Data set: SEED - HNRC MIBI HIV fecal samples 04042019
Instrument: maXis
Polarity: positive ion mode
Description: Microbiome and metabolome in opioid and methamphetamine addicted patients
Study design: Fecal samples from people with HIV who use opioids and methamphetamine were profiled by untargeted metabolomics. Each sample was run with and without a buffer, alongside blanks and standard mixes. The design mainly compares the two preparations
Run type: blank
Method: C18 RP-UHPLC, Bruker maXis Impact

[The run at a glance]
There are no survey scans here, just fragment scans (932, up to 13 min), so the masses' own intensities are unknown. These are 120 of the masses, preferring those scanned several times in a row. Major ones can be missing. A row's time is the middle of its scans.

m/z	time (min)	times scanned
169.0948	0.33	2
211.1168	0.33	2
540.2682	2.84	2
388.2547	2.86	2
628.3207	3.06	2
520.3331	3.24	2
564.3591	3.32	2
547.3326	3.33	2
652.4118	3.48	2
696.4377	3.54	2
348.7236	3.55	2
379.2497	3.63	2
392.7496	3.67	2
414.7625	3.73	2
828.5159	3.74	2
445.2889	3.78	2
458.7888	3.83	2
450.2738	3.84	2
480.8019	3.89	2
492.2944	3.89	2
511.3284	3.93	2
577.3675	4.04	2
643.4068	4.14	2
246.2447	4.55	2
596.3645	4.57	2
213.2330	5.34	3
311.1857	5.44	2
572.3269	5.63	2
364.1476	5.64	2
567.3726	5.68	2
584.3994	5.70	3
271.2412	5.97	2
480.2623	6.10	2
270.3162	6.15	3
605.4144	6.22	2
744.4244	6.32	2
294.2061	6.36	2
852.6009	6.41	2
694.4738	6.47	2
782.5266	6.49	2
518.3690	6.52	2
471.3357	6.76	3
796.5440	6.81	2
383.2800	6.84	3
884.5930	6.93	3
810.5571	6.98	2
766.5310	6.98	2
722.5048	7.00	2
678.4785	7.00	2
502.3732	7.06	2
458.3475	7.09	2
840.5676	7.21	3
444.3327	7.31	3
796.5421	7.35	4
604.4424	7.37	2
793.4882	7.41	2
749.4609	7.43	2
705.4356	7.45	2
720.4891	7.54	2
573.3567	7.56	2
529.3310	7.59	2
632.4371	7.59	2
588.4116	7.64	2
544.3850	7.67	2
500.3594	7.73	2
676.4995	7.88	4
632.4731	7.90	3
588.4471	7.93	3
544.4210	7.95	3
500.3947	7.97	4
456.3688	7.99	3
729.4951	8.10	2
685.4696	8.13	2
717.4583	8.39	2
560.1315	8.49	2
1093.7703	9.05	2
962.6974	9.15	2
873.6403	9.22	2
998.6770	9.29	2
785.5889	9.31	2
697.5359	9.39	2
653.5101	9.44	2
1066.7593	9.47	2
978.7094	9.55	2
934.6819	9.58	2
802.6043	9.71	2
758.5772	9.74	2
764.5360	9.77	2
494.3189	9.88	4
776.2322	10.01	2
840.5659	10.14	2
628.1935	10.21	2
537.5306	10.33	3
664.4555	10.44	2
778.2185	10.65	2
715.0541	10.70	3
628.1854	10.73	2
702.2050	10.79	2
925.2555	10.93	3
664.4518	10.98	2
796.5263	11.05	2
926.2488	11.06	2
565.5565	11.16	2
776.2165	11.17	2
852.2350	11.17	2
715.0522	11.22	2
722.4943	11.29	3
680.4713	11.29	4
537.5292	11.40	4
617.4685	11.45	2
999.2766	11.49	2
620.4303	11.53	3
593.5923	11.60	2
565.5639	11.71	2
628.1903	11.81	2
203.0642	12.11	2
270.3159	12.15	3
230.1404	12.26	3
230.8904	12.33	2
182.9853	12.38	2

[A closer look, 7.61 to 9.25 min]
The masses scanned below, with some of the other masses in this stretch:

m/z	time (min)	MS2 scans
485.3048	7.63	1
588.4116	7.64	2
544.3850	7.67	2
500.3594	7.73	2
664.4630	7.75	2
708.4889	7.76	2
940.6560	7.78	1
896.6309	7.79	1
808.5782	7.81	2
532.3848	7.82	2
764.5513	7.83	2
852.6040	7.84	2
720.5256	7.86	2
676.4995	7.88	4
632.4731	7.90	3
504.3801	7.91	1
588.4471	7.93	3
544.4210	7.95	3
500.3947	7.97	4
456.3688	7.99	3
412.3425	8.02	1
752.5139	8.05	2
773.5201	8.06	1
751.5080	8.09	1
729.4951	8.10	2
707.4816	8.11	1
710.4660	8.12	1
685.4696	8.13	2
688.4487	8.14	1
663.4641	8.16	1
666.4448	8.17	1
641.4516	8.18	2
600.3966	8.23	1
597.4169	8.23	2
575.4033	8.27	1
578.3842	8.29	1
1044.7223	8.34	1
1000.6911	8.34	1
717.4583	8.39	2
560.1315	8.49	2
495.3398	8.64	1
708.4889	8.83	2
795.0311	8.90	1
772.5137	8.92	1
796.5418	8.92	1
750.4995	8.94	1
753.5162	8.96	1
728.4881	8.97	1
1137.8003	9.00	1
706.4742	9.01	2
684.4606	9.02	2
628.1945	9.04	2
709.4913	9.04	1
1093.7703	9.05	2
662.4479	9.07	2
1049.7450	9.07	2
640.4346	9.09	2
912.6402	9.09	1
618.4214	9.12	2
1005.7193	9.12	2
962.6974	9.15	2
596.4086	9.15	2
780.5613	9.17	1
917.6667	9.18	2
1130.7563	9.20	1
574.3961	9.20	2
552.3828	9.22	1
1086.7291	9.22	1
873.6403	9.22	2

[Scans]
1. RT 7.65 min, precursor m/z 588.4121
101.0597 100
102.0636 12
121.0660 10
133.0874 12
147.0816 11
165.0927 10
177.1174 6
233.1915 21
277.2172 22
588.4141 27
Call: Ion C31H58NO9+, likely [M+NH4]+ of C31H54O9; structure open. (p = 0.97).
Fragment ions:
- 588.4141 precursor
- 277.2172 C18H29O2+
- 233.1915 C16H25O+
- 165.0927 C10H13O2+
- 121.0660 C8H9O+
- 101.0597 C5H9O2+
Chance of each structure for C31H54O9 [M+NH4]+:
- CCCCCCCCc1ccc(OCCOCCOCCOCCOCCOCCOCCOC(=O)CC)cc1 (in silico) (0.18)
- CCCCCCCCc1ccc(OCCOCCOCCOCCOCCOCCOCCC(=O)OCC)cc1 (0.05)
- CCC(=O)OCCOCCOCCOCCOCCOCCOCCOc1ccc(C(C)(C)CC(C)(C)C)cc1 (in silico) (0.03)
- none of these (0.74)

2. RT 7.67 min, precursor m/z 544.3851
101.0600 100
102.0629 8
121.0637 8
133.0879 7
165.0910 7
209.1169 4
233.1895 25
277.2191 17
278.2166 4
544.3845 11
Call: Ion C29H54NO8+, likely [M+NH4]+ of C29H50O8; structure open. (p = 0.92).
Fragment ions:
- 544.3845 precursor
- 277.2191 C18H29O2+
- 233.1895 C16H25O+
- 165.0910 C10H13O2+
- 121.0637 C8H9O+
- 101.0600 C5H9O2+

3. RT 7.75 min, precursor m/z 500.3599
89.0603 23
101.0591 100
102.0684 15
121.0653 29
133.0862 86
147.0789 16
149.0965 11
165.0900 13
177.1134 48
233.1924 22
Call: Tentatively CCCCCCCCCc1ccc(OCCOCCOCCOCCOCCOC(C)=O)cc1 or a related isomer (C27H46O7, [M+NH4]+). (p = 0.50).
Fragment ions:
- 233.1924 C16H25O+
- 165.0900 C10H13O2+
- 149.0965 C10H13O+
- 121.0653 C8H9O+
- 101.0591 C5H9O2+

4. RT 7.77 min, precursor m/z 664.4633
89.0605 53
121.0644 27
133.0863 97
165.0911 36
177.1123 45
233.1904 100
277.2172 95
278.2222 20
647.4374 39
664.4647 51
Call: Ion C34H66NO11+, likely [M+NH4]+ of C34H62O11; structure open. (p = 0.93).
Fragment ions:
- 664.4647 precursor
- 647.4374 C34H63O11+ loss of NH3
- 277.2172 C18H29O2+
- 233.1904 C16H25O+
- 165.0911 C10H13O2+
- 121.0644 C8H9O+
- 89.0605 C4H9O2+
Chance of each structure for C34H62O11 [M+NH4]+:
- Oxtoxynol-10, CC(C)(C)CC(C)(C)c1ccc(OCCOCCOCCOCCOCCOCCOCCOCCOCCOCCO)cc1 (0.47)
- CCCCCCCCc1ccc(OCCOCCOCCOCCOCCOCCOCCOCCOCCOCCO)cc1 (0.09)
- CCCCCC(C)(C)c1ccc(OCCOCCOCCOCCOCCOCCOCCOCCOCCOCCO)cc1 (0.03)
- none of these (0.41)

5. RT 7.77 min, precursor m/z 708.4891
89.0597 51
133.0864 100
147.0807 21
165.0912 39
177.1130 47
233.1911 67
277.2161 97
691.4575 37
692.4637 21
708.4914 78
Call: Ion formula C36H70NO12+; adduct and structure open. (p = 0.98).
Fragment ions:
- 708.4914 precursor
- 692.4637 C35H66NO12+ loss of CH4
- 277.2161 C18H29O2+
- 233.1911 C16H25O+
- 165.0912 C10H13O2+
- 89.0597 C4H9O2+

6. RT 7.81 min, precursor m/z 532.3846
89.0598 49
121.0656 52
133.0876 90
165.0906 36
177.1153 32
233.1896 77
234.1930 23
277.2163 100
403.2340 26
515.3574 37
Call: Ion formula C28H54NO8+; adduct and structure open. (p = 1.00). Likely class: Benzene and substituted derivatives.
Fragment ions:
- 515.3574 C28H51O8+ loss of NH3
- 403.2340 C20H35O8+
- 277.2163 C18H29O2+
- 233.1896 C16H25O+
- 165.0906 C10H13O2+
- 121.0656 C8H9O+

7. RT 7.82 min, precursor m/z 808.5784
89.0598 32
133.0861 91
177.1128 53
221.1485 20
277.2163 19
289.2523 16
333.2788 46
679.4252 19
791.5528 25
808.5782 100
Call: Ion C42H82NO13+, likely [M+NH4]+ of C42H78O13; structure open. (p = 0.95). Likely class: Benzene and substituted derivatives.
Fragment ions:
- 808.5782 precursor
- 791.5528 C42H79O13+ loss of NH3
- 679.4252 C34H63O13+
- 333.2788 C22H37O2+
- 289.2523 C20H33O+
- 277.2163 C18H29O2+
- 89.0598 C4H9O2+

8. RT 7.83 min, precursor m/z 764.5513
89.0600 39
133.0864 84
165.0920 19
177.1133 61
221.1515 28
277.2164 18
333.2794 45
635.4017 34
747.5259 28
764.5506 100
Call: Ion C40H78NO12+, likely [M+NH4]+ of C40H74O12; structure open. (p = 0.92). Likely class: Benzene and substituted derivatives.
Fragment ions:
- 764.5506 precursor
- 747.5259 C40H75O12+ loss of NH3
- 635.4017 C32H59O12+
- 333.2794 C22H37O2+
- 277.2164 C18H29O2+
- 165.0920 C10H13O2+
- 89.0600 C4H9O2+

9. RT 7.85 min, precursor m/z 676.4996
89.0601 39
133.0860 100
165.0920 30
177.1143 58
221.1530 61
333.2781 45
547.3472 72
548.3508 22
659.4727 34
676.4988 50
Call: Ion formula C36H70NO10+; adduct and structure open. (p = 0.97). Likely class: Benzene and substituted derivatives.
Fragment ions:
- 676.4988 precursor
- 659.4727 C36H67O10+ loss of NH3
- 547.3472 C28H51O10+
- 333.2781 C22H37O2+
- 165.0920 C10H13O2+

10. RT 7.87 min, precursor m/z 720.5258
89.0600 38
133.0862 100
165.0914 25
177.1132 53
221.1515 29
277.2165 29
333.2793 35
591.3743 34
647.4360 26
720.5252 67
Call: Ion C38H74NO11+, likely [M+NH4]+ of C38H70O11; structure open. (p = 0.94).
Fragment ions:
- 720.5252 precursor
- 647.4360 C34H63O11+ loss of C4H11N
- 591.3743 C30H55O11+
- 333.2793 C22H37O2+
- 277.2165 C18H29O2+
- 165.0914 C10H13O2+

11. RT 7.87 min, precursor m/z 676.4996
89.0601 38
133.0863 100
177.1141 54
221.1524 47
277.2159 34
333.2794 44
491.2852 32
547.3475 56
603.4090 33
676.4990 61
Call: Ion C36H70NO10+, likely [M+NH4]+ of C36H66O10; structure open. (p = 0.97). Likely class: Benzene and substituted derivatives.
Fragment ions:
- 676.4990 precursor
- 603.4090 C32H59O10+ loss of C4H11N
- 547.3475 C28H51O10+
- 491.2852 C24H43O10+
- 333.2794 C22H37O2+
- 277.2159 C18H29O2+

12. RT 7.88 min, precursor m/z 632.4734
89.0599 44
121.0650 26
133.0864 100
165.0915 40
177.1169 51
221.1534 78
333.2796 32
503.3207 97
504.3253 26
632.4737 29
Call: Ion formula C34H66NO9+; adduct and structure open. (p = 0.99). Likely class: Benzene and substituted derivatives.
Fragment ions:
- 632.4737 precursor
- 503.3207 C26H47O9+
- 333.2796 C22H37O2+
- 165.0915 C10H13O2+
- 121.0650 C8H9O+

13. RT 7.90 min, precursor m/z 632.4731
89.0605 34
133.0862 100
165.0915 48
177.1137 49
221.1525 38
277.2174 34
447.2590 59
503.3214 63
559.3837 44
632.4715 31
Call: Ion C34H66NO9+, likely [M+NH4]+ of C34H62O9; structure open. (p = 0.99). Likely class: Benzene and substituted derivatives.
Fragment ions:
- 632.4715 precursor
- 559.3837 C30H55O9+ loss of C4H11N
- 503.3214 C26H47O9+
- 447.2590 C22H39O9+
- 277.2174 C18H29O2+
- 165.0915 C10H13O2+

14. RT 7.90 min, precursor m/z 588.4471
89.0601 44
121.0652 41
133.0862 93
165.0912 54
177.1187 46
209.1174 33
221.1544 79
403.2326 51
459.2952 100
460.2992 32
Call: Ion C32H62NO8+, likely [M+NH4]+ of C32H58O8; structure open. (p = 0.91).
Fragment ions:
- 459.2952 C24H43O8+
- 403.2326 C20H35O8+
- 209.1174 C12H17O3+
- 165.0912 C10H13O2+
- 121.0652 C8H9O+

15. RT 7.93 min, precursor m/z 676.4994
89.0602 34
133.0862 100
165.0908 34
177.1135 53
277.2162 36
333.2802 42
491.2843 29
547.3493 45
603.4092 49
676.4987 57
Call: Ion C36H70NO10+, likely [M+NH4]+ of C36H66O10; structure open. (p = 0.97). Likely class: Benzene and substituted derivatives.
Fragment ions:
- 676.4987 precursor
- 603.4092 C32H59O10+ loss of C4H11N
- 547.3493 C28H51O10+
- 491.2843 C24H43O10+
- 333.2802 C22H37O2+
- 277.2162 C18H29O2+
- 165.0908 C10H13O2+

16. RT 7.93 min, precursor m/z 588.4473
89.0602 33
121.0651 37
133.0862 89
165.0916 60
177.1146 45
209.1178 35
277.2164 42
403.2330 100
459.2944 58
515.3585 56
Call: Ion formula C32H62NO8+; adduct and structure open. (p = 0.92). Likely class: Benzene and substituted derivatives.
Fragment ions:
- 515.3585 C28H51O8+ loss of C4H11N
- 459.2944 C24H43O8+
- 403.2330 C20H35O8+
- 277.2164 C18H29O2+
- 209.1178 C12H17O3+
- 165.0916 C10H13O2+
- 121.0651 C8H9O+

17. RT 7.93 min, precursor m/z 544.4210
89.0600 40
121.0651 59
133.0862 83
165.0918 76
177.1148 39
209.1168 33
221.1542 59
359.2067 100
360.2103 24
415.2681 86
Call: Ion formula C30H58NO7+; adduct and structure open. (p = 1.00). Likely class: Benzene and substituted derivatives.
Fragment ions:
- 415.2681 C22H39O7+
- 359.2067 C18H31O7+
- 209.1168 C12H17O3+
- 165.0918 C10H13O2+
- 121.0651 C8H9O+

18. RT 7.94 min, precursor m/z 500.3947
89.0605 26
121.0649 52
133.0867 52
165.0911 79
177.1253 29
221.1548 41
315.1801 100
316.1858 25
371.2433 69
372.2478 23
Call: Ion C28H54NO6+, likely [M+NH4]+ of C28H50O6; structure open. (p = 0.97). Likely class: Benzene and substituted derivatives.
Fragment ions:
- 371.2433 C20H35O6+
- 315.1801 C16H27O6+
- 165.0911 C10H13O2+
- 121.0649 C8H9O+

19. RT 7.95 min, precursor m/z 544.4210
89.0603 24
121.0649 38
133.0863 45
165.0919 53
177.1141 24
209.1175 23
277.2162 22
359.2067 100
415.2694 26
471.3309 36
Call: Ion C30H58NO7+, likely [M+NH4]+ of C30H54O7; structure open. (p = 1.00). Likely class: Benzene and substituted derivatives.
Fragment ions:
- 471.3309 C26H47O7+ loss of C4H11N
- 415.2694 C22H39O7+
- 359.2067 C18H31O7+
- 277.2162 C18H29O2+
- 209.1175 C12H17O3+
- 165.0919 C10H13O2+
- 121.0649 C8H9O+

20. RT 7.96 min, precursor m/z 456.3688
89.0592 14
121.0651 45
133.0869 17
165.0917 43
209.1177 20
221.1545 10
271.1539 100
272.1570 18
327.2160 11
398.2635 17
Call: Ion C26H50NO5+, likely [M+NH4]+ of C26H46O5; structure open. (p = 0.96). Likely class: Benzene and substituted derivatives.
Fragment ions:
- 327.2160 C18H31O5+
- 271.1539 C14H23O5+
- 209.1177 C12H17O3+
- 165.0917 C10H13O2+
- 121.0651 C8H9O+
Chance of each structure for C26H46O5 [M+NH4]+:
- CC(C)(C)CC(C)(C)c1ccc(OCCOCCOCCOCCOC(C)(C)C)cc1 (in silico) (0.13)
- none of these (0.87)

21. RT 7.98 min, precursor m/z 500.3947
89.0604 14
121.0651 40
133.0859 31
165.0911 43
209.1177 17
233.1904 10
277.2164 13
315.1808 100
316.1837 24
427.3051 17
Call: Ion C28H54NO6+, likely [M+NH4]+ of C28H50O6; structure open. (p = 0.99). Likely class: Benzene and substituted derivatives.
Fragment ions:
- 427.3051 C24H43O6+ loss of C4H11N
- 315.1808 C16H27O6+
- 233.1904 C16H25O+
- 209.1177 C12H17O3+
- 165.0911 C10H13O2+
- 121.0651 C8H9O+
Chance of each structure for C28H50O6 [M+NH4]+:
- CC(C)(C)CC(C)(C)c1ccc(OCCOCCOCCOCCOCCOC(C)(C)C)cc1 (in silico) (0.19)
- none of these (0.81)

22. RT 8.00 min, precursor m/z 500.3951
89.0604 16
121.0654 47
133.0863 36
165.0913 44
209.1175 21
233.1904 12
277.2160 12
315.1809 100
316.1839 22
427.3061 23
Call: Ion C28H54NO6+, likely [M+NH4]+ of C28H50O6; structure open. (p = 0.99).
Fragment ions:
- 427.3061 C24H43O6+ loss of C4H11N
- 315.1809 C16H27O6+
- 233.1904 C16H25O+
- 209.1175 C12H17O3+
- 165.0913 C10H13O2+
- 121.0654 C8H9O+
Chance of each structure for C28H50O6 [M+NH4]+:
- CC(C)(C)CC(C)(C)c1ccc(OCCOCCOCCOCCOCCOC(C)(C)C)cc1 (in silico) (0.19)
- none of these (0.81)

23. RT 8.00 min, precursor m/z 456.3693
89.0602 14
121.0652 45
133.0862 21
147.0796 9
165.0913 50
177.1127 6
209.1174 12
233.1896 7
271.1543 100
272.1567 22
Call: Ion C26H50NO5+, likely [M+NH4]+ of C26H46O5; structure open. (p = 0.98). Likely class: Benzene and substituted derivatives.
Fragment ions:
- 271.1543 C14H23O5+
- 233.1896 C16H25O+
- 209.1174 C12H17O3+
- 165.0913 C10H13O2+
- 121.0652 C8H9O+
Chance of each structure for C26H46O5 [M+NH4]+:
- CC(C)(C)CC(C)(C)c1ccc(OCCOCCOCCOCCOC(C)(C)C)cc1 (in silico) (0.13)
- none of these (0.87)

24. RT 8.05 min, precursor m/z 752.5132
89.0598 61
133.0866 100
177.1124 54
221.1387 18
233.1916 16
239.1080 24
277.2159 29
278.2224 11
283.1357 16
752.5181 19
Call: Ion C38H74NO13+, likely [M+NH4]+ of C38H70O13; structure open. This scan alone may not settle the call. (p = 0.77).
Fragment ions:
- 752.5181 precursor
- 277.2159 C18H29O2+
- 239.1080 C16H15O2+
- 233.1916 C16H25O+
- 89.0598 C4H9O2+
Chance of each structure for C38H70O13 [M+NH4]+:
- CC(C)(C)CC(C)(C)c1ccc(OCCOCCOCCOCCOCCOCCOCCOCCOCCOCCOCCOCCO)cc1 (0.07)
- CCCCCCCCc1ccc(OCCOCCOCCOCCOCCOCCOCCOCCOCCOCCOCCOCCO)cc1 (0.07)
- none of these (0.86)

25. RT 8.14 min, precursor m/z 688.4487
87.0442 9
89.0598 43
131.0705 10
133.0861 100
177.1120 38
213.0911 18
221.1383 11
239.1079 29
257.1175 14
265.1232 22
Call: Low-mass fragments fit 89.0598 C4H9O2+, 87.0442 C4H7O2+. Often a marker: 89.0598 (polyethylene glycol unit); isomers are possible. Formula candidates: C32H66NO14+ 0.08.

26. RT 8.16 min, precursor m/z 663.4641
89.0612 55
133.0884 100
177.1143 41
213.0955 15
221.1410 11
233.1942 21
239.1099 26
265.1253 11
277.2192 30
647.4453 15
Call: Low-mass fragments fit 89.0612 C4H9O2+. Often a marker: 89.0612 (polyethylene glycol unit); isomers are possible.

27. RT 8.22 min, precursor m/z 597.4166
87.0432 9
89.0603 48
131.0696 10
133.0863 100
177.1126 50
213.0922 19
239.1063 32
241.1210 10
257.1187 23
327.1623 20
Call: Tentative composition C30H61O11+. (p = 0.58).
Fragment ions:
- 257.1187 C16H17O3+
- 241.1210 C16H17O2+
- 239.1063 C16H15O2+
- 213.0922 C14H13O2+
- 89.0603 C4H9O2+
- 87.0432 C4H7O2+

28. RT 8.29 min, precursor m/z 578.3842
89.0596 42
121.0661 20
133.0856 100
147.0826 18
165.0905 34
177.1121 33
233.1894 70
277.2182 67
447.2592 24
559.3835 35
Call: Low-mass fragments fit 121.0661 C8H9O+, 89.0596 C4H9O2+. Often a marker: 89.0596 (polyethylene glycol unit); isomers are possible.

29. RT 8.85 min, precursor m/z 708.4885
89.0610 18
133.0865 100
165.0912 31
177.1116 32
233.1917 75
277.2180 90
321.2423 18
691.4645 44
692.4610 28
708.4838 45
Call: Ion formula C36H70NO12+; adduct and structure open. (p = 0.98).
Fragment ions:
- 708.4838 precursor
- 692.4610 C35H66NO12+ loss of CH4
- 691.4645 C36H67O12+ loss of NH3
- 321.2423 C20H33O3+
- 277.2180 C18H29O2+
- 233.1917 C16H25O+
- 165.0912 C10H13O2+
- 89.0610 C4H9O2+

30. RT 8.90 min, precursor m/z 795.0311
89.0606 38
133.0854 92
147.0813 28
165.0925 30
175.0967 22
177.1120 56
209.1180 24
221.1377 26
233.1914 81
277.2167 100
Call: Low-mass fragments fit 89.0606 C4H9O2+. Often a marker: 89.0606 (polyethylene glycol unit); isomers are possible.

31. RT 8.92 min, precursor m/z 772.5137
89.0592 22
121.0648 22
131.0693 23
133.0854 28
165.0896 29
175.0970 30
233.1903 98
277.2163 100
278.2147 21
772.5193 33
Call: Low-mass fragments fit 89.0592 C4H9O2+. Often a marker: 89.0592 (polyethylene glycol unit); isomers are possible.

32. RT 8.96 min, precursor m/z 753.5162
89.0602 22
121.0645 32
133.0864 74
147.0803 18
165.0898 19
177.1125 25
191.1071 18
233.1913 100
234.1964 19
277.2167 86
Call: Ion C38H74NO13+, likely [M+NH4]+ of C38H70O13; structure open. What was isolated is the M+1 isotope of that ion. (p = 0.84)

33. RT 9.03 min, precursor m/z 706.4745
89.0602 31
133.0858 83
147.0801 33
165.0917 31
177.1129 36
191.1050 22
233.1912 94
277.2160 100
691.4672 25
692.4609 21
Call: Ion formula C36H68NO12+; adduct and structure open. (p = 0.98).
Fragment ions:
- 692.4609 C35H66NO12+ loss of CH2
- 277.2160 C18H29O2+
- 233.1912 C16H25O+
- 165.0917 C10H13O2+
- 89.0602 C4H9O2+

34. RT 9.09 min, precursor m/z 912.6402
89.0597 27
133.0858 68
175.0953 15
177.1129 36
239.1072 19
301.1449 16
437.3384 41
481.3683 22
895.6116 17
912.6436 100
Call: Neutral losses: NH3 to 895.6116. Low-mass fragments fit 89.0597 C4H9O2+. Often a marker: 89.0597 (polyethylene glycol unit); isomers are possible.

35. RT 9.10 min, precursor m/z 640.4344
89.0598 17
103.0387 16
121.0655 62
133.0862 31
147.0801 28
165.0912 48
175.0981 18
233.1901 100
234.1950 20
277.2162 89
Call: Low-mass fragments fit 103.0387 C4H7O3+, 89.0598 C4H9O2+. Often a marker: 89.0598 (polyethylene glycol unit); isomers are possible.

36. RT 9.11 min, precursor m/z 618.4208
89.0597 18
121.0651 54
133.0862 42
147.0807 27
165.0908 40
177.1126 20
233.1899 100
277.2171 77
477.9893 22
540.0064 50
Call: Tentatively CCCCCCCCc1ccc(OCCOCCOCCOCCOCCOCCOCCOCCOC(C)=O)cc1 or a related isomer (C32H56O10, [M+NH4]+). (p = 0.50).
Fragment ions:
- 277.2171 C18H29O2+
- 233.1899 C16H25O+
- 165.0908 C10H13O2+
- 121.0651 C8H9O+
- 89.0597 C4H9O2+
Chance of each structure for C32H56O10 [M+NH4]+:
- CCCCCCCCc1ccc(OCCOCCOCCOCCOCCOCCOCCOCCOC(C)=O)cc1 (0.28)
- CC(=O)OCCOCCOCCOCCOCCOCCOCCOCCOc1ccc(C(C)(C)CC(C)(C)C)cc1 (in silico) (0.11)
- none of these (0.61)

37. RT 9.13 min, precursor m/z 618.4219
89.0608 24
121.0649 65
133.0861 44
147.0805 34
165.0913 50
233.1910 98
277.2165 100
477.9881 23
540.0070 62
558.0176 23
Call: Ion formula C32H60NO10+; adduct and structure open. (p = 0.98).
Fragment ions:
- 277.2165 C18H29O2+
- 233.1910 C16H25O+
- 165.0913 C10H13O2+
- 121.0649 C8H9O+
- 89.0608 C4H9O2+

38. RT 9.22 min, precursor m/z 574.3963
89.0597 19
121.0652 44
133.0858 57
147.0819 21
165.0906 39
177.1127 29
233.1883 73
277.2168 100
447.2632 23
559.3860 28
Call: Ion C30H56NO9+, likely [M+NH4]+ of C30H52O9; structure open. (p = 0.93).
Fragment ions:
- 447.2632 C22H39O9+
- 277.2168 C18H29O2+
- 165.0906 C10H13O2+
- 121.0652 C8H9O+
- 89.0597 C4H9O2+
Chance of each structure for C30H52O9 [M+NH4]+:
- CCCCCCCCc1ccc(OCCOCCOCCOCCOCCOCCOCCC(=O)OC)cc1 (0.18)
- none of these (0.82)

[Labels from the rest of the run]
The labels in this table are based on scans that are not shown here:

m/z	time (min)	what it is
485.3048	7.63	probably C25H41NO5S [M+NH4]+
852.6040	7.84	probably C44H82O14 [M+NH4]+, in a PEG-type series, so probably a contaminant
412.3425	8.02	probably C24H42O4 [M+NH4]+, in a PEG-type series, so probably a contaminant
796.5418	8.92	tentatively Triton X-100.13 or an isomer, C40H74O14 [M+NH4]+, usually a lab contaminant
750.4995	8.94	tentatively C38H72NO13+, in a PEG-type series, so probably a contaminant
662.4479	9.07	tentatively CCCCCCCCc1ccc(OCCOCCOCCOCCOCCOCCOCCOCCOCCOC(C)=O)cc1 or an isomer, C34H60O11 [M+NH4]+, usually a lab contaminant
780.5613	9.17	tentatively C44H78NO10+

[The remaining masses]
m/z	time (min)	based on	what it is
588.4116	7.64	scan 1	probably C31H54O9 [M+NH4]+, in a PEG-type series, so probably a contaminant
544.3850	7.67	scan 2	probably C29H50O8 [M+NH4]+, in a PEG-type series, so probably a contaminant
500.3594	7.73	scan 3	tentatively CCCCCCCCCc1ccc(OCCOCCOCCOCCOCCOC(C)=O)cc1 or an isomer, C27H46O7 [M+NH4]+, usually a lab contaminant
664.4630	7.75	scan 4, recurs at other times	probably C34H62O11 [M+NH4]+ (perhaps background, or a peak's tail)
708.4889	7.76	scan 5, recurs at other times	C36H70NO12+ (perhaps background, or a peak's tail)
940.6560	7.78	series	likely an ethoxylated polymer, one of a series with steps of C2H4O
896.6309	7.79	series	likely an ethoxylated polymer, one of a series with steps of C2H4O
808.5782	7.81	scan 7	probably C42H78O13 [M+NH4]+, in a PEG-type series, so probably a contaminant
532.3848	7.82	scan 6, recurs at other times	C28H54NO8+ (perhaps background, or a peak's tail)
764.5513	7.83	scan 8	probably C40H74O12 [M+NH4]+, in a PEG-type series, so probably a contaminant
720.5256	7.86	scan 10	probably C38H70O11 [M+NH4]+, in a PEG-type series, so probably a contaminant
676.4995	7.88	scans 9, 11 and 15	probably C36H66O10 [M+NH4]+, in a PEG-type series, so probably a contaminant
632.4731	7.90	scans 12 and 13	probably C34H62O9 [M+NH4]+, in a PEG-type series, so probably a contaminant
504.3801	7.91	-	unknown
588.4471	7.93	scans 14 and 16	probably C32H58O8 [M+NH4]+, in a PEG-type series, so probably a contaminant
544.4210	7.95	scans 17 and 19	probably C30H54O7 [M+NH4]+, in a PEG-type series, so probably a contaminant
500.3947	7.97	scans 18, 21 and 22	probably C28H50O6 [M+NH4]+, in a PEG-type series, so probably a contaminant
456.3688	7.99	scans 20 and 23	probably C26H46O5 [M+NH4]+, in a PEG-type series, so probably a contaminant
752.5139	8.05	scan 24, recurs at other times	probably C38H70O13 [M+NH4]+ (perhaps background, or a peak's tail)
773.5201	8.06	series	likely an ethoxylated polymer, one of a series with steps of C2H4O
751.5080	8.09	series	likely an ethoxylated polymer, one of a series with steps of C2H4O
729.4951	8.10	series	likely an ethoxylated polymer, one of a series with steps of C2H4O
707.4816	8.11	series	likely an ethoxylated polymer, one of a series with steps of C2H4O
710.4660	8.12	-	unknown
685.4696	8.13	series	likely an ethoxylated polymer, one of a series with steps of C2H4O
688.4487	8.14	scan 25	unknown
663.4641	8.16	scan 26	unknown
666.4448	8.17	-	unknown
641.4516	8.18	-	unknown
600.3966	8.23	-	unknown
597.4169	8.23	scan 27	tentatively C30H61O11+
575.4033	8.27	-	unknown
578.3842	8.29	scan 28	unknown
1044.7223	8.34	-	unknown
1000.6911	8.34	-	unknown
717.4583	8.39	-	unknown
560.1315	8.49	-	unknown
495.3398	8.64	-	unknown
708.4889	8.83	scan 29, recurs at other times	C36H70NO12+ (perhaps background, or a peak's tail)
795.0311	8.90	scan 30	unknown
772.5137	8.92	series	likely an ethoxylated polymer, one of a series with steps of C2H4O
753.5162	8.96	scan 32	perhaps an isotope peak of C38H74NO13+
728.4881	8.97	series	likely an ethoxylated polymer, one of a series with steps of C2H4O
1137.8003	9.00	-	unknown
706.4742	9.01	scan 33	C36H68NO12+, in a PEG-type series, so probably a contaminant
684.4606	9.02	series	likely an ethoxylated polymer, one of a series with steps of C2H4O
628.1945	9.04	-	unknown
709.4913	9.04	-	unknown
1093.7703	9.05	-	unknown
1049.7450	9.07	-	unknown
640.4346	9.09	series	likely an ethoxylated polymer, one of a series with steps of C2H4O
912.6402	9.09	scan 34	unknown
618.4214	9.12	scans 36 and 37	tentatively CCCCCCCCc1ccc(OCCOCCOCCOCCOCCOCCOCCOCCOC(C)=O)cc1 or an isomer, C32H56O10 [M+NH4]+, usually a lab contaminant
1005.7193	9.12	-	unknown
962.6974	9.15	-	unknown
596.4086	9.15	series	likely an ethoxylated polymer, one of a series with steps of C2H4O
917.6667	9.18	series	likely an ethoxylated polymer, one of a series with steps of C2H4O
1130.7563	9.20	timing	probably [2M+NH4]+ of the molecule that gives 574.3961 (C30H52O9), in a PEG-type series, so probably a contaminant
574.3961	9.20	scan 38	probably C30H52O9 [M+NH4]+, in a PEG-type series, so probably a contaminant
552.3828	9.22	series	likely an ethoxylated polymer, one of a series with steps of C2H4O
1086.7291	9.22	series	likely an ethoxylated polymer, one of a series with steps of C2H4O
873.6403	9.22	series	likely an ethoxylated polymer, one of a series with steps of C2H4O

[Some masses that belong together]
- At 9.20 min, 2 masses probably come from one molecule, C30H52O9, in a PEG-type series, so probably a contaminant: 574.3961 [M+NH4]+ and 1130.7563 [2M+NH4]+.